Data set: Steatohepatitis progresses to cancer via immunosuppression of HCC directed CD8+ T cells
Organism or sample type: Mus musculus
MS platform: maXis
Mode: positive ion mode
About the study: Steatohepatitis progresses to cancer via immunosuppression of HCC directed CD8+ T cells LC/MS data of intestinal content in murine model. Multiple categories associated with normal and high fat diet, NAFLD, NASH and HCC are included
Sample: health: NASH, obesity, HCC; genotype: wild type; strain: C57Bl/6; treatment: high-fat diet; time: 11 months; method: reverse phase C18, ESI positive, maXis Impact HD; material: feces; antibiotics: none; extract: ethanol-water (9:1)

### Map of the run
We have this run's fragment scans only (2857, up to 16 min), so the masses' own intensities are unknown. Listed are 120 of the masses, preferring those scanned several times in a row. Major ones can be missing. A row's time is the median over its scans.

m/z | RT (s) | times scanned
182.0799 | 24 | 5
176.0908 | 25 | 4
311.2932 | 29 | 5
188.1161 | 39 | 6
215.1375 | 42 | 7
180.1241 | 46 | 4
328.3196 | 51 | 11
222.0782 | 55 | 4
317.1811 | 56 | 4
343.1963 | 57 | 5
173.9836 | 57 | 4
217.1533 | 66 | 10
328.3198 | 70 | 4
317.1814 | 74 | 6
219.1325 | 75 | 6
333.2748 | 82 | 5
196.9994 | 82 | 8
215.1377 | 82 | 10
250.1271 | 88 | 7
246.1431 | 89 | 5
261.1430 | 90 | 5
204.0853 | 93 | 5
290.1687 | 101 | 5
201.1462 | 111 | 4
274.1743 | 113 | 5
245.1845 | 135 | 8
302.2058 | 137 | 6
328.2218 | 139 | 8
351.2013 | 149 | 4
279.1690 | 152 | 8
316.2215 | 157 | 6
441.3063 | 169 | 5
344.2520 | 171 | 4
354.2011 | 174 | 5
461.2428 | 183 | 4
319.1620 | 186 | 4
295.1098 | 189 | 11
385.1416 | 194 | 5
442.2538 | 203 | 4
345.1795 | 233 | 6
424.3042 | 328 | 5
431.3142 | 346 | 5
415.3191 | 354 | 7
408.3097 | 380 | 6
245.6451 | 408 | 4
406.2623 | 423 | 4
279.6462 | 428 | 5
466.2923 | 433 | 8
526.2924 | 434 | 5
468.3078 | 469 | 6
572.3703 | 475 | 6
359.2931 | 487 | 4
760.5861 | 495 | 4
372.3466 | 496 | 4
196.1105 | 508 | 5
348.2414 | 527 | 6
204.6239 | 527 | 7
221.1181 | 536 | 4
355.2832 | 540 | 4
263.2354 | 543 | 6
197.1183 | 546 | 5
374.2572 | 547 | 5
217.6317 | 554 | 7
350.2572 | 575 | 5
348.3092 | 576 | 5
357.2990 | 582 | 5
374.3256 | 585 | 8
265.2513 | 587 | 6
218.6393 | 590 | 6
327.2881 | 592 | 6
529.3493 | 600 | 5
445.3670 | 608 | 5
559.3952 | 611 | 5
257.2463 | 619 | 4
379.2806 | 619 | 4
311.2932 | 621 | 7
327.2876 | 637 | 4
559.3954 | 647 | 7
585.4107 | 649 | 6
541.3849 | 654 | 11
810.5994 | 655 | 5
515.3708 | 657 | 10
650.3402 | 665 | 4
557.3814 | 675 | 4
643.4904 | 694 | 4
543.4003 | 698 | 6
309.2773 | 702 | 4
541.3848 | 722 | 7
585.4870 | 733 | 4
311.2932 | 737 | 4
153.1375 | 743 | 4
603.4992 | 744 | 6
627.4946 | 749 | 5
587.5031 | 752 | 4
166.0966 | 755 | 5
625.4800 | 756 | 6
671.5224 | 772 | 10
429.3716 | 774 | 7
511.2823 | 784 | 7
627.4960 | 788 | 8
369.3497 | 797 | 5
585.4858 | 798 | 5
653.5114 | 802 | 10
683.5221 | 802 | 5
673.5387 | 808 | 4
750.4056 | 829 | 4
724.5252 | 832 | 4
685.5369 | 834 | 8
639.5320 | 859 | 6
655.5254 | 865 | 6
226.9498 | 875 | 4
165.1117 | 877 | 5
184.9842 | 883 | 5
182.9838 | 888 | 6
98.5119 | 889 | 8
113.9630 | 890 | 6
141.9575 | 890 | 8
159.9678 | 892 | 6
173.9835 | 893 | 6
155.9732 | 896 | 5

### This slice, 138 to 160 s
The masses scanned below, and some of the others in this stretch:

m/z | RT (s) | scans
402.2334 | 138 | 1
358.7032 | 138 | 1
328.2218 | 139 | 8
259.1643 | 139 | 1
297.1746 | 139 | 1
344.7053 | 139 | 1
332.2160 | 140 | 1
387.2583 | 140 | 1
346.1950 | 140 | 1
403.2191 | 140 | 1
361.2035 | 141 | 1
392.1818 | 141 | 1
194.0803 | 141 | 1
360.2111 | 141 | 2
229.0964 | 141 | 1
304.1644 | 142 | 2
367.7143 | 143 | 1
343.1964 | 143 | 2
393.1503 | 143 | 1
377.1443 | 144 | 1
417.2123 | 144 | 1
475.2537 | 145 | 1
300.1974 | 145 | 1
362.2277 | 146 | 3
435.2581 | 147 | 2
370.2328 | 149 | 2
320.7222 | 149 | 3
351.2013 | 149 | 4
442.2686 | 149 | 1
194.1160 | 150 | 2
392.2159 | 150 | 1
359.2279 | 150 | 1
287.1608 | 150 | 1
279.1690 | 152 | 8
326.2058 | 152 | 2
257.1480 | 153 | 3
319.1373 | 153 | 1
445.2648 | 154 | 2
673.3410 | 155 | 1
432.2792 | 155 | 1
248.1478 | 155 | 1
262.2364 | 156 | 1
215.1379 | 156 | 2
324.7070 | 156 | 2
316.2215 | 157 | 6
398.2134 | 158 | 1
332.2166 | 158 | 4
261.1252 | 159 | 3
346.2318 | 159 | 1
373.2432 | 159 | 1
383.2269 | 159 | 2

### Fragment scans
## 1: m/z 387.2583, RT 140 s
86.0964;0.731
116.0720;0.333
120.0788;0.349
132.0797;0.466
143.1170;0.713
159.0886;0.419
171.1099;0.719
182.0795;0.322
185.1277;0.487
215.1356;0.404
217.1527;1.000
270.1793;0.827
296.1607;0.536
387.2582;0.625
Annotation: Likely formula C18H34N4O5 ([M+H]+, ion C18H35N4O5+). This scan alone may not settle the call. (p = 0.86).
Assigned peaks:
- 86.0964 C5H12N+
- 120.0788 C8H10N+
- 132.0797 C9H10N+
- 143.1170 C7H15N2O+
- 182.0795 C9H12NO3+
- 185.1277 C9H17N2O2+
- 217.1527 C10H21N2O3+
- 270.1793 C13H24N3O3+
- 387.2582 C18H35N4O5+ precursor

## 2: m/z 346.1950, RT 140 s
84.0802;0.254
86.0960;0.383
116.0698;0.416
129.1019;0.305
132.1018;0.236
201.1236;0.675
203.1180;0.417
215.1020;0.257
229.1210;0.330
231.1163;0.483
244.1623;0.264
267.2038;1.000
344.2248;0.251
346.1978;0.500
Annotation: Likely formula C15H27N3O6 ([M+H]+, ion C15H28N3O6+). This scan alone may not settle the call. (p = 0.92).
Assigned peaks:
- 84.0802 C5H10N+
- 86.0960 C5H12N+
- 116.0698 C5H10NO2+
- 129.1019 C6H13N2O+
- 132.1018 C6H14NO2+
- 201.1236 C9H17N2O3+
- 203.1180 C12H15N2O+
- 215.1020 C9H15N2O4+
- 244.1623 C11H22N3O3+
- 346.1978 C15H28N3O6+ precursor

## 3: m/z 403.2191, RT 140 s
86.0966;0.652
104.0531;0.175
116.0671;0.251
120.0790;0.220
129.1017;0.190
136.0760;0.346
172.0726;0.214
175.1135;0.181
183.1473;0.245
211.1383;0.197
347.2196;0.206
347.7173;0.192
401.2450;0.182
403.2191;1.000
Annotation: Tentative composition C17H31N4O7+. This spectrum alone may not be enough to confirm it. (p = 0.60).
Assigned peaks:
- 86.0966 C5H12N+
- 120.0790 C8H10N+
- 129.1017 C6H13N2O+
- 136.0760 C8H10NO+
- 183.1473 C10H19N2O+
- 211.1383 C6H19N4O4+
- 347.2196 C16H31N2O6+ loss of CN2O
- 403.2191 C17H31N4O7+ precursor

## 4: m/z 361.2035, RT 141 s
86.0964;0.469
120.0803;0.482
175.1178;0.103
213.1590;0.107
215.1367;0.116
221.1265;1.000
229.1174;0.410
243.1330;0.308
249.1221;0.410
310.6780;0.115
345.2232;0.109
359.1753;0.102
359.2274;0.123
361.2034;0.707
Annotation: Tentative composition C15H29N4O6+. Another ion of the same compound would help confirm this. (p = 0.65).
Assigned peaks:
- 86.0964 C5H12N+
- 120.0803 C8H10N+
- 175.1178 C6H15N4O2+
- 213.1590 C11H21N2O2+
- 215.1367 C10H19N2O3+
- 221.1265 C12H17N2O2+
- 229.1174 C10H17N2O4+
- 243.1330 C11H19N2O4+
- 249.1221 C13H17N2O3+
- 361.2034 C15H29N4O6+ precursor

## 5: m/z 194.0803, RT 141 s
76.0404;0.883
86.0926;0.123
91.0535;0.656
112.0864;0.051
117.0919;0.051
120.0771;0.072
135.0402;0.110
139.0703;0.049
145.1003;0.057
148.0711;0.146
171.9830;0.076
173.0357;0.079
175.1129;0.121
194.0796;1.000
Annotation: Tentatively Phenylacetylglycine, O=C(O)CNC(=O)Cc1ccccc1 (C10H11NO3, [M+H]+). This scan alone may not settle the call. (p = 0.54).
Assigned peaks:
- 76.0404 C2H6NO2+
- 91.0535 C7H7+
- 194.0796 C10H12NO3+ precursor
Ranked candidates for C10H11NO3 [M+H]+:
- 54% Phenylacetylglycine, O=C(O)CNC(=O)Cc1ccccc1
- 46% other

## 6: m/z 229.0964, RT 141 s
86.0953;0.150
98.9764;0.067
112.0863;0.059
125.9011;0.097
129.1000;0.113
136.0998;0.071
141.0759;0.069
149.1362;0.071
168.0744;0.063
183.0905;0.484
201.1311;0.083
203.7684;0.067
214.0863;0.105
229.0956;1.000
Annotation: Tentative composition C13H13N2O2+.

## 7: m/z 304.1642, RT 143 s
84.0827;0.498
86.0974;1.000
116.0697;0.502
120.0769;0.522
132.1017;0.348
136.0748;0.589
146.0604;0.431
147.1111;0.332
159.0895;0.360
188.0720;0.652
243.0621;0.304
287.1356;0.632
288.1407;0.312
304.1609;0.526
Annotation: Tentative composition C16H22N3O3+. (p = 0.59).
Assigned peaks:
- 86.0974 C5H12N+
- 116.0697 C5H10NO2+
- 120.0769 C3H10N3O2+
- 132.1017 C6H14NO2+
- 136.0748 C8H10NO+
- 146.0604 C9H8NO+
- 147.1111 C6H15N2O2+
- 159.0895 C10H11N2+
- 287.1356 C16H19N2O3+ loss of NH3
- 304.1609 C16H22N3O3+ precursor
Ranked candidates for C16H21N3O3 [M+H]+:
- 19% Val-trp, CC(C)C(N)C(=O)NC(Cc1c[nH]c2ccccc12)C(=O)O
- 81% other

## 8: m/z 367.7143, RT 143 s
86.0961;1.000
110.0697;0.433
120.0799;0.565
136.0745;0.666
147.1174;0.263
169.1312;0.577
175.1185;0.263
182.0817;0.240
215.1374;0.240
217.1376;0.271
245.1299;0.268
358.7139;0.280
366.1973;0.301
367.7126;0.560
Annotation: Fragments with one fitting formula: 86.0961 C5H12N+. Commonly read as 86.0961 (leucine or isoleucine immonium), though other structures fit. No formula scored well. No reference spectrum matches.

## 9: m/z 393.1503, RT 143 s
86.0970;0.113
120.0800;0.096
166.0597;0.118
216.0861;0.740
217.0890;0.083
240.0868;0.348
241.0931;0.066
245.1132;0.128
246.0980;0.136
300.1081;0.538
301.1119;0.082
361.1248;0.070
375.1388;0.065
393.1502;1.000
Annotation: Tentatively COC(=O)NC(C(=O)OC)C(O)Cc1c(C)nc2n(C)c3nc[nH]c3c(=O)n12 (C16H20N6O6, [M+H]+). (p = 0.62).
Assigned peaks:
- 86.0970 C5H12N+
- 120.0800 C8H10N+
- 166.0597 C7H8N3O2+
- 300.1081 C14H14N5O3+ loss of C2H7NO3
- 361.1248 C15H17N6O5+ loss of CH4O
- 375.1388 C16H19N6O5+ loss of H2O
- 393.1502 C16H21N6O6+ precursor
Ranked candidates for C16H20N6O6 [M+H]+:
- 62% COC(=O)NC(C(=O)OC)C(O)Cc1c(C)nc2n(C)c3nc[nH]c3c(=O)n12
- 3% COC(=O)NC(CC(O)c1c(C)nc2n(C)c3nc[nH]c3c(=O)n12)C(=O)OC (in silico)
- 35% other

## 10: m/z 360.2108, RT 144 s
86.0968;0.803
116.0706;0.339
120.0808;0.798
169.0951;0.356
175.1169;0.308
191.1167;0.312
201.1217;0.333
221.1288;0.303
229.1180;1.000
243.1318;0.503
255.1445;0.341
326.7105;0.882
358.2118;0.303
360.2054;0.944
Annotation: Fragments with one fitting formula: 120.0808 C8H10N+, 116.0706 C5H10NO2+, 86.0968 C5H12N+. Commonly read as 120.0808 (phenylalanine immonium), 86.0968 (leucine or isoleucine immonium), though other structures fit. No formula scored well. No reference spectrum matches.

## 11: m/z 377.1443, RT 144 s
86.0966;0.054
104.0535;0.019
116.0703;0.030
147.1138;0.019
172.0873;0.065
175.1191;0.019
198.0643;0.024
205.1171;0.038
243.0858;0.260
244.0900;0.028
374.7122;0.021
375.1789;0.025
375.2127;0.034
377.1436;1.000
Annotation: Tentatively Riboflavin, Cc1cc2nc3c(=O)[nH]c(=O)nc-3n(CC(O)C(O)C(O)CO)c2cc1C (C17H20N4O6, [M+H]+). (p = 0.61).
Assigned peaks:
- 86.0966 C5H12N+
- 116.0703 C5H10NO2+
- 147.1138 C6H15N2O2+
- 172.0873 C10H10N3+
- 175.1191 C6H15N4O2+
- 198.0643 C11H8N3O+
- 377.1436 C17H21N4O6+ precursor
Ranked candidates for C17H20N4O6 [M+H]+:
- 61% Riboflavin, Cc1cc2nc3c(=O)[nH]c(=O)nc-3n(CC(O)C(O)C(O)CO)c2cc1C
- 10% Cc1cc2nc(-c3nnco3)c(=O)n(CC(O)C(O)C(O)CO)c2cc1C
- 9% Cc1cc2nc3[nH]c(=O)n(CC(O)C(O)C(O)CO)c(=O)c3nc2cc1C
- 7% Cc1cccc2c1nc1c(=O)n(C)c(=O)nc-1n2CC(O)C(O)C(O)CO
- 13% other

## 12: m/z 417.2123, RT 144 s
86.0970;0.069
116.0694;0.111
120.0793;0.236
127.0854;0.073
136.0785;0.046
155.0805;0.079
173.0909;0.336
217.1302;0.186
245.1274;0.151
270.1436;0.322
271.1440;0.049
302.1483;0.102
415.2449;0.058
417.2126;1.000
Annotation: [M+H]+ of C21H28N4O5; probably NC(Cc1ccccc1)C(=O)N1CCCC1C(=O)NCC(=O)N1CCCC1C(=O)O or a near isomer. (p = 0.72). Likely class: Polypeptides.
Assigned peaks:
- 86.0970 C5H12N+
- 116.0694 C5H10NO2+
- 120.0793 C8H10N+
- 127.0854 C6H11N2O+
- 155.0805 C7H11N2O2+
- 173.0909 C7H13N2O3+
- 245.1274 C14H17N2O2+
- 270.1436 C12H20N3O4+
- 271.1440 C16H19N2O2+
- 302.1483 C16H20N3O3+
- 417.2126 C21H29N4O5+ precursor

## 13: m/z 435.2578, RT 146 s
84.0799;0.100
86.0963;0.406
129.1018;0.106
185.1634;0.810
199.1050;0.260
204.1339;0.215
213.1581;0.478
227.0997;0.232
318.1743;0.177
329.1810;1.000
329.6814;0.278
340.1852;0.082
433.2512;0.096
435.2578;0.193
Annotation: Fragments with one fitting formula: 86.0963 C5H12N+, 84.0799 C5H10N+. Commonly read as 86.0963 (leucine or isoleucine immonium), though other structures fit. No formula scored well. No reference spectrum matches.

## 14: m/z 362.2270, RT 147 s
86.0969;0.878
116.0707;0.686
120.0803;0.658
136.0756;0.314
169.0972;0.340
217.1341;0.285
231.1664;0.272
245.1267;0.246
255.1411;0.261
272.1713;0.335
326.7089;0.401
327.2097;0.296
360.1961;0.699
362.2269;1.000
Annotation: Fragments with one fitting formula: 116.0707 C5H10NO2+, 86.0969 C5H12N+. Commonly read as 86.0969 (leucine or isoleucine immonium), though other structures fit. No formula scored well. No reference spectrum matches.

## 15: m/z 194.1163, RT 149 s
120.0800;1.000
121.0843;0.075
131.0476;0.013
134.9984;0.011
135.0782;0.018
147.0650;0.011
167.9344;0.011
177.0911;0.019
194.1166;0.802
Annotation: Likely Ethyl L-phenylalanate, CCOC(=O)C(N)Cc1ccccc1 (C11H15NO2, [M+H]+). (p = 0.80).
Assigned peaks:
- 120.0800 C8H10N+ phenylalanine immonium
- 194.1166 C11H16NO2+ precursor
Ranked candidates for C11H15NO2 [M+H]+:
- 80% Ethyl L-phenylalanate, CCOC(=O)C(N)Cc1ccccc1
- 20% other

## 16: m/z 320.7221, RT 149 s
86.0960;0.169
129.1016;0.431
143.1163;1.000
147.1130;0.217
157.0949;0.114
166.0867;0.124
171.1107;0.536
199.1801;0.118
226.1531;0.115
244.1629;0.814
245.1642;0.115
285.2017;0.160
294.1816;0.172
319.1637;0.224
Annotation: Fragments with one fitting formula: 86.0960 C5H12N+. Commonly read as 86.0960 (leucine or isoleucine immonium), though other structures fit. No formula scored well. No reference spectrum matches.

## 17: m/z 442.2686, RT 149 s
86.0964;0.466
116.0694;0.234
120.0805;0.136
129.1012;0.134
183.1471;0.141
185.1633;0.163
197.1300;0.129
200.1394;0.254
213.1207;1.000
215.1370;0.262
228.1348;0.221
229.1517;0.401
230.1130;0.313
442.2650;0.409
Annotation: Tentative composition C20H36N5O6+. This scan alone may not settle the call. (p = 0.81).
Assigned peaks:
- 86.0964 C5H12N+
- 116.0694 C5H10NO2+
- 120.0805 C8H10N+
- 129.1012 C6H13N2O+
- 185.1633 C10H21N2O+
- 197.1300 C15H17+
- 200.1394 C9H18N3O2+
- 215.1370 C10H19N2O3+
- 230.1130 C9H16N3O4+
- 442.2650 C20H36N5O6+ precursor

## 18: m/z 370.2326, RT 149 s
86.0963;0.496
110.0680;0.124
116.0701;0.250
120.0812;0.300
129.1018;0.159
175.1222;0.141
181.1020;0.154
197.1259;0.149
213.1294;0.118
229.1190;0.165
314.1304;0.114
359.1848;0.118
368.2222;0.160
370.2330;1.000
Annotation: Tentative composition C18H32N3O5+. This scan alone may not settle the call. (p = 0.77).
Assigned peaks:
- 86.0963 C5H12N+
- 116.0701 C5H10NO2+
- 120.0812 C8H10N+
- 129.1018 C6H13N2O+
- 175.1222 C11H15N2+
- 181.1020 C14H13+
- 197.1259 C10H17N2O2+
- 370.2330 C18H32N3O5+ precursor

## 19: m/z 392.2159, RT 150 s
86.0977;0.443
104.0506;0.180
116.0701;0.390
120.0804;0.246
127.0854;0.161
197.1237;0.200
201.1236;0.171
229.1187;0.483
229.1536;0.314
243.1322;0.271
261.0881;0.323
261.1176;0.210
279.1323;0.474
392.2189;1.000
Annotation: Likely formula C20H29N3O5 ([M+H]+, ion C20H30N3O5+). This scan alone may not settle the call. (p = 0.73).
Assigned peaks:
- 86.0977 C5H12N+
- 104.0506 C7H6N+
- 116.0701 C5H10NO2+
- 120.0804 C8H10N+
- 127.0854 C6H11N2O+
- 201.1236 C9H17N2O3+
- 229.1187 C10H17N2O4+
- 229.1536 C11H21N2O3+
- 243.1322 C11H19N2O4+
- 261.0881 C13H13N2O4+
- 279.1323 C14H19N2O4+
- 392.2189 C20H30N3O5+ precursor
Ranked candidates for C20H29N3O5 [M+H]+:
- 17% Tyr-Pro-Ile, CCC(C)C(NC(=O)C1CCCN1C(=O)C(N)Cc1ccc(O)cc1)C(=O)O
- 5% Tyr-Pro-Leu, CC(C)CC(NC(=O)C1CCCN1C(=O)C(N)Cc1ccc(O)cc1)C(=O)O
- 4% Leu-Tyr-Pro, CC(C)CC(N)C(=O)NC(Cc1ccc(O)cc1)C(=O)N1CCCC1C(=O)O
- 3% Tyr-Leu-Pro, CC(C)CC(NC(=O)C(N)Cc1ccc(O)cc1)C(=O)N1CCCC1C(=O)O
- 3% Ile-Tyr-Pro, CCC(C)C(N)C(=O)NC(Cc1ccc(O)cc1)C(=O)N1CCCC1C(=O)O
- 68% other

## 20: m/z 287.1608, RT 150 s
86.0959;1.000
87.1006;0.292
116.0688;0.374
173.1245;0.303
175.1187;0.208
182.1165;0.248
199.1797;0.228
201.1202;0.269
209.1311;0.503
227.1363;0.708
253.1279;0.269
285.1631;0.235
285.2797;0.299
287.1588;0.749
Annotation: Fragments with one fitting formula: 116.0688 C5H10NO2+, 86.0959 C5H12N+. Commonly read as 86.0959 (leucine or isoleucine immonium), though other structures fit. No formula scored well. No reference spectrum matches.

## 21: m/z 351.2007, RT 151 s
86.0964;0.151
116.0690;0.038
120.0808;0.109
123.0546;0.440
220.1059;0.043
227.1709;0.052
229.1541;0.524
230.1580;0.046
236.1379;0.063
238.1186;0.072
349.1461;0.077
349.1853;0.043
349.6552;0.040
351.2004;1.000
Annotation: Likely formula C17H26N4O4 ([M+H]+, ion C17H27N4O4+). (p = 0.90). Likely class: Carboxylic acids and derivatives.
Assigned peaks:
- 86.0964 C5H12N+
- 120.0808 C8H10N+
- 123.0546 C6H7N2O+
- 220.1059 C11H14N3O2+
- 229.1541 C11H21N2O3+
- 236.1379 C12H18N3O2+
- 238.1186 C11H16N3O3+
- 351.2004 C17H27N4O4+ precursor

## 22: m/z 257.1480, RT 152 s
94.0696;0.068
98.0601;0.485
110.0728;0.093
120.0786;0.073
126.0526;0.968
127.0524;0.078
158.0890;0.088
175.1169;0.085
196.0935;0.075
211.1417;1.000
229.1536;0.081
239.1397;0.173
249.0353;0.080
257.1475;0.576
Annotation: Likely formula C12H20N2O4 ([M+H]+, ion C12H21N2O4+). (p = 0.81). Likely class: Carboxylic acids and derivatives.
Assigned peaks:
- 98.0601 C5H8NO+
- 120.0786 C8H10N+
- 127.0524 C10H7+
- 211.1417 C11H19N2O2+ loss of CH2O2
- 229.1536 C11H21N2O3+ loss of CO
- 239.1397 C12H19N2O3+ loss of H2O
- 257.1475 C12H21N2O4+ precursor
Ranked candidates for C12H20N2O4 [M+H]+:
- 9% CCC(C)C(NC(=O)C1CCCN1C=O)C(=O)O (in silico)
- 7% CCC(C)C(NC(=O)CN1CCCC1=O)C(=O)O
- 5% CCC(C)C(NC(=O)C1CCC(=O)N1C)C(=O)O
- 3% CC(C)CC(NC(=O)C1CCCN1C=O)C(=O)O (in silico)
- 76% other

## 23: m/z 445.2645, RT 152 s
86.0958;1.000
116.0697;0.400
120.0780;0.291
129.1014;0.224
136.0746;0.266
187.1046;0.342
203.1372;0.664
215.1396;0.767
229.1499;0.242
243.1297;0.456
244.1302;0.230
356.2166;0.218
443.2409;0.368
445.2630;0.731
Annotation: Likely formula C20H36N4O7 ([M+H]+, ion C20H37N4O7+). (p = 0.85).
Assigned peaks:
- 86.0958 C5H12N+
- 116.0697 C5H10NO2+
- 129.1014 C6H13N2O+
- 136.0746 C8H10NO+
- 203.1372 C9H19N2O3+
- 215.1396 C10H19N2O3+
- 243.1297 C6H19N4O6+
- 356.2166 C17H30N3O5+ loss of C3H7NO2
- 445.2630 C20H37N4O7+ precursor

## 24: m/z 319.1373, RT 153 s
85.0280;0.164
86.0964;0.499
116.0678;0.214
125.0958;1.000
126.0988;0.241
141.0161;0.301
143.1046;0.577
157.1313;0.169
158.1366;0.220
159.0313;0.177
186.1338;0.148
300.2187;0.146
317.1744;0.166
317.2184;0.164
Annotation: Neutral losses: C6H8O6 to 143.1046. Fragments with one fitting formula: 86.0964 C5H12N+. Commonly read as 86.0964 (leucine or isoleucine immonium), though other structures fit. No formula scored well. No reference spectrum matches.

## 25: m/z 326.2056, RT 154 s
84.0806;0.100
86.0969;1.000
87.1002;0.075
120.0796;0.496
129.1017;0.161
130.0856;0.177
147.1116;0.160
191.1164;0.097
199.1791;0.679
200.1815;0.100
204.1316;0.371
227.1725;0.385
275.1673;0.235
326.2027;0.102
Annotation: Likely formula C16H27N3O4 ([M+H]+, ion C16H28N3O4+). This scan alone may not settle the call. (p = 0.88).
Assigned peaks:
- 84.0806 C5H10N+
- 86.0969 C5H12N+
- 120.0796 C8H10N+
- 129.1017 C6H13N2O+
- 130.0856 C6H12NO2+
- 147.1116 C6H15N2O2+
- 191.1164 C11H15N2O+
- 199.1791 C11H23N2O+
- 204.1316 C8H18N3O3+
- 227.1725 C12H23N2O2+ loss of C4H5NO2
- 326.2027 C16H28N3O4+ precursor

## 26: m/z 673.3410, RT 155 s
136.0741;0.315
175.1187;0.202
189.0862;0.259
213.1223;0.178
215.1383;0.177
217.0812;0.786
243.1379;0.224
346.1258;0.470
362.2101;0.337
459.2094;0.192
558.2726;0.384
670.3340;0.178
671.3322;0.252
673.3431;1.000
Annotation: No formula scored well. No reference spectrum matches.

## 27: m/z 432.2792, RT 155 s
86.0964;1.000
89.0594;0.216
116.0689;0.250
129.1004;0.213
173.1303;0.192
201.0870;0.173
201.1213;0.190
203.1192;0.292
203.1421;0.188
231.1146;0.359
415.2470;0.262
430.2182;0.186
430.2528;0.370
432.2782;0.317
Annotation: Composition C18H42NO10+; not identified further. This scan alone may not settle the call.

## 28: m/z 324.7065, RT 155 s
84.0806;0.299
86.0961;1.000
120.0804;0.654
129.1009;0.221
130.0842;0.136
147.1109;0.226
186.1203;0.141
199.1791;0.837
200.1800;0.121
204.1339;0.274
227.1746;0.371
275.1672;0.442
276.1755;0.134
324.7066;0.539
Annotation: Fragments with one fitting formula: 86.0961 C5H12N+, 84.0806 C5H10N+. Commonly read as 86.0961 (leucine or isoleucine immonium), 84.0806 (lysine or pipecolate immonium), though other structures fit. No formula scored well. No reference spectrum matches.

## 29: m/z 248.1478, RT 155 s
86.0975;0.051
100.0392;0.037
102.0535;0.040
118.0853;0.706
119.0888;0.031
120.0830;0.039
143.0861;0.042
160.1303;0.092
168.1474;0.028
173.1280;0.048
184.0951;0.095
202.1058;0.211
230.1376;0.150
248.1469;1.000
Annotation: Tentatively CCOC(=O)CCNC(=O)C(O)C(C)(C)CO (C11H21NO5, [M+H]+). (p = 0.61). Likely class: Carboxylic acids and derivatives.
Assigned peaks:
- 86.0975 C5H12N+
- 100.0392 C4H6NO2+
- 102.0535 C4H8NO2+
- 118.0853 C5H12NO2+
- 184.0951 C9H14NO3+
- 202.1058 C9H16NO4+ loss of C2H6O
- 230.1376 C11H20NO4+ loss of H2O
- 248.1469 C11H22NO5+ precursor
Ranked candidates for C11H21NO5 [M+H]+:
- 61% CCOC(=O)CCNC(=O)C(O)C(C)(C)CO
- 39% other

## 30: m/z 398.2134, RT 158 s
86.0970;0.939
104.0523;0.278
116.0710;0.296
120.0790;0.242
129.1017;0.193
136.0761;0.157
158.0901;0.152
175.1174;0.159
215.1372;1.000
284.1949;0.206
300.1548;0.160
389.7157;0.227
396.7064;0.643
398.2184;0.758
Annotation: Fragments with one fitting formula: 116.0710 C5H10NO2+, 86.0970 C5H12N+. Commonly read as 86.0970 (leucine or isoleucine immonium), though other structures fit. No formula scored well. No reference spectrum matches.

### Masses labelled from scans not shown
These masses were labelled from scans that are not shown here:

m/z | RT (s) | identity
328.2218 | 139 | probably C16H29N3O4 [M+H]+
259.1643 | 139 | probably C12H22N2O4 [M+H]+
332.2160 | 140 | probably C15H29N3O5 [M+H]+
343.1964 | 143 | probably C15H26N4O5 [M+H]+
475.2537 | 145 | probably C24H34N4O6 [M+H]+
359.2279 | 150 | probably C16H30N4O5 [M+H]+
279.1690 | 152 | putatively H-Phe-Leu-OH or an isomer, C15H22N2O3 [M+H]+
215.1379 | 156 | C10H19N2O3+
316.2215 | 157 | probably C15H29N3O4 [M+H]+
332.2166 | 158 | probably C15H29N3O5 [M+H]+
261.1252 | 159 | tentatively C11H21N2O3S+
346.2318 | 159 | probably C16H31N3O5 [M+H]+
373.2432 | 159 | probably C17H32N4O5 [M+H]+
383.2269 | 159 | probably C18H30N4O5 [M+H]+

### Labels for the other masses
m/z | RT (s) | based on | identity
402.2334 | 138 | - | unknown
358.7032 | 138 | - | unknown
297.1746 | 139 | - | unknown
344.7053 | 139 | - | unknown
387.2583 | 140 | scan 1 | probably C18H34N4O5 [M+H]+
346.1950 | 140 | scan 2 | probably C15H27N3O6 [M+H]+
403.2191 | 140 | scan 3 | tentatively C17H31N4O7+
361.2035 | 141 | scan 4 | tentatively C15H29N4O6+
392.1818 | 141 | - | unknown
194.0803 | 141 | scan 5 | tentatively Phenylacetylglycine, C10H11NO3 [M+H]+
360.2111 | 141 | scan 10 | unknown
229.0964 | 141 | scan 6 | tentatively C13H13N2O2+
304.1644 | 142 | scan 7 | tentatively C16H22N3O3+
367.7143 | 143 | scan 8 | unknown
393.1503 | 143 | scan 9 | tentatively COC(=O)NC(C(=O)OC)C(O)Cc1c(C)nc2n(C)c3nc[nH]c3c(=O)n12, C16H20N6O6 [M+H]+
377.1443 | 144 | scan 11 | tentatively Riboflavin, C17H20N4O6 [M+H]+
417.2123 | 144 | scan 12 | likely NC(Cc1ccccc1)C(=O)N1CCCC1C(=O)NCC(=O)N1CCCC1C(=O)O or an isomer, C21H28N4O5 [M+H]+
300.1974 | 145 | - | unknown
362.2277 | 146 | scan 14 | unknown
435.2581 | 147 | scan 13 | unknown
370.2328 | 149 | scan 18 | tentatively C18H32N3O5+
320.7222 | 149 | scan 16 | unknown
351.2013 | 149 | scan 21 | probably C17H26N4O4 [M+H]+
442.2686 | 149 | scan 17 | tentatively C20H36N5O6+
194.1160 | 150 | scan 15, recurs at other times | likely Ethyl L-phenylalanate, C11H15NO2 [M+H]+ (perhaps background, or a peak's tail)
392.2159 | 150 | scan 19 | probably C20H29N3O5 [M+H]+
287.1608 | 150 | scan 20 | unknown
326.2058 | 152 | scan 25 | probably C16H27N3O4 [M+H]+
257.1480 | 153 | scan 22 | probably C12H20N2O4 [M+H]+
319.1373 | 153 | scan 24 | unknown
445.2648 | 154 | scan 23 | probably C20H36N4O7 [M+H]+
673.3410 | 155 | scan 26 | unknown
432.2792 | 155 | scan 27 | probably C18H42NO10+
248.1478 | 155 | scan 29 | tentatively CCOC(=O)CCNC(=O)C(O)C(C)(C)CO, C11H21NO5 [M+H]+
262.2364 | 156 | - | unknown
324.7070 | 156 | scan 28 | unknown
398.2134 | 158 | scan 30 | unknown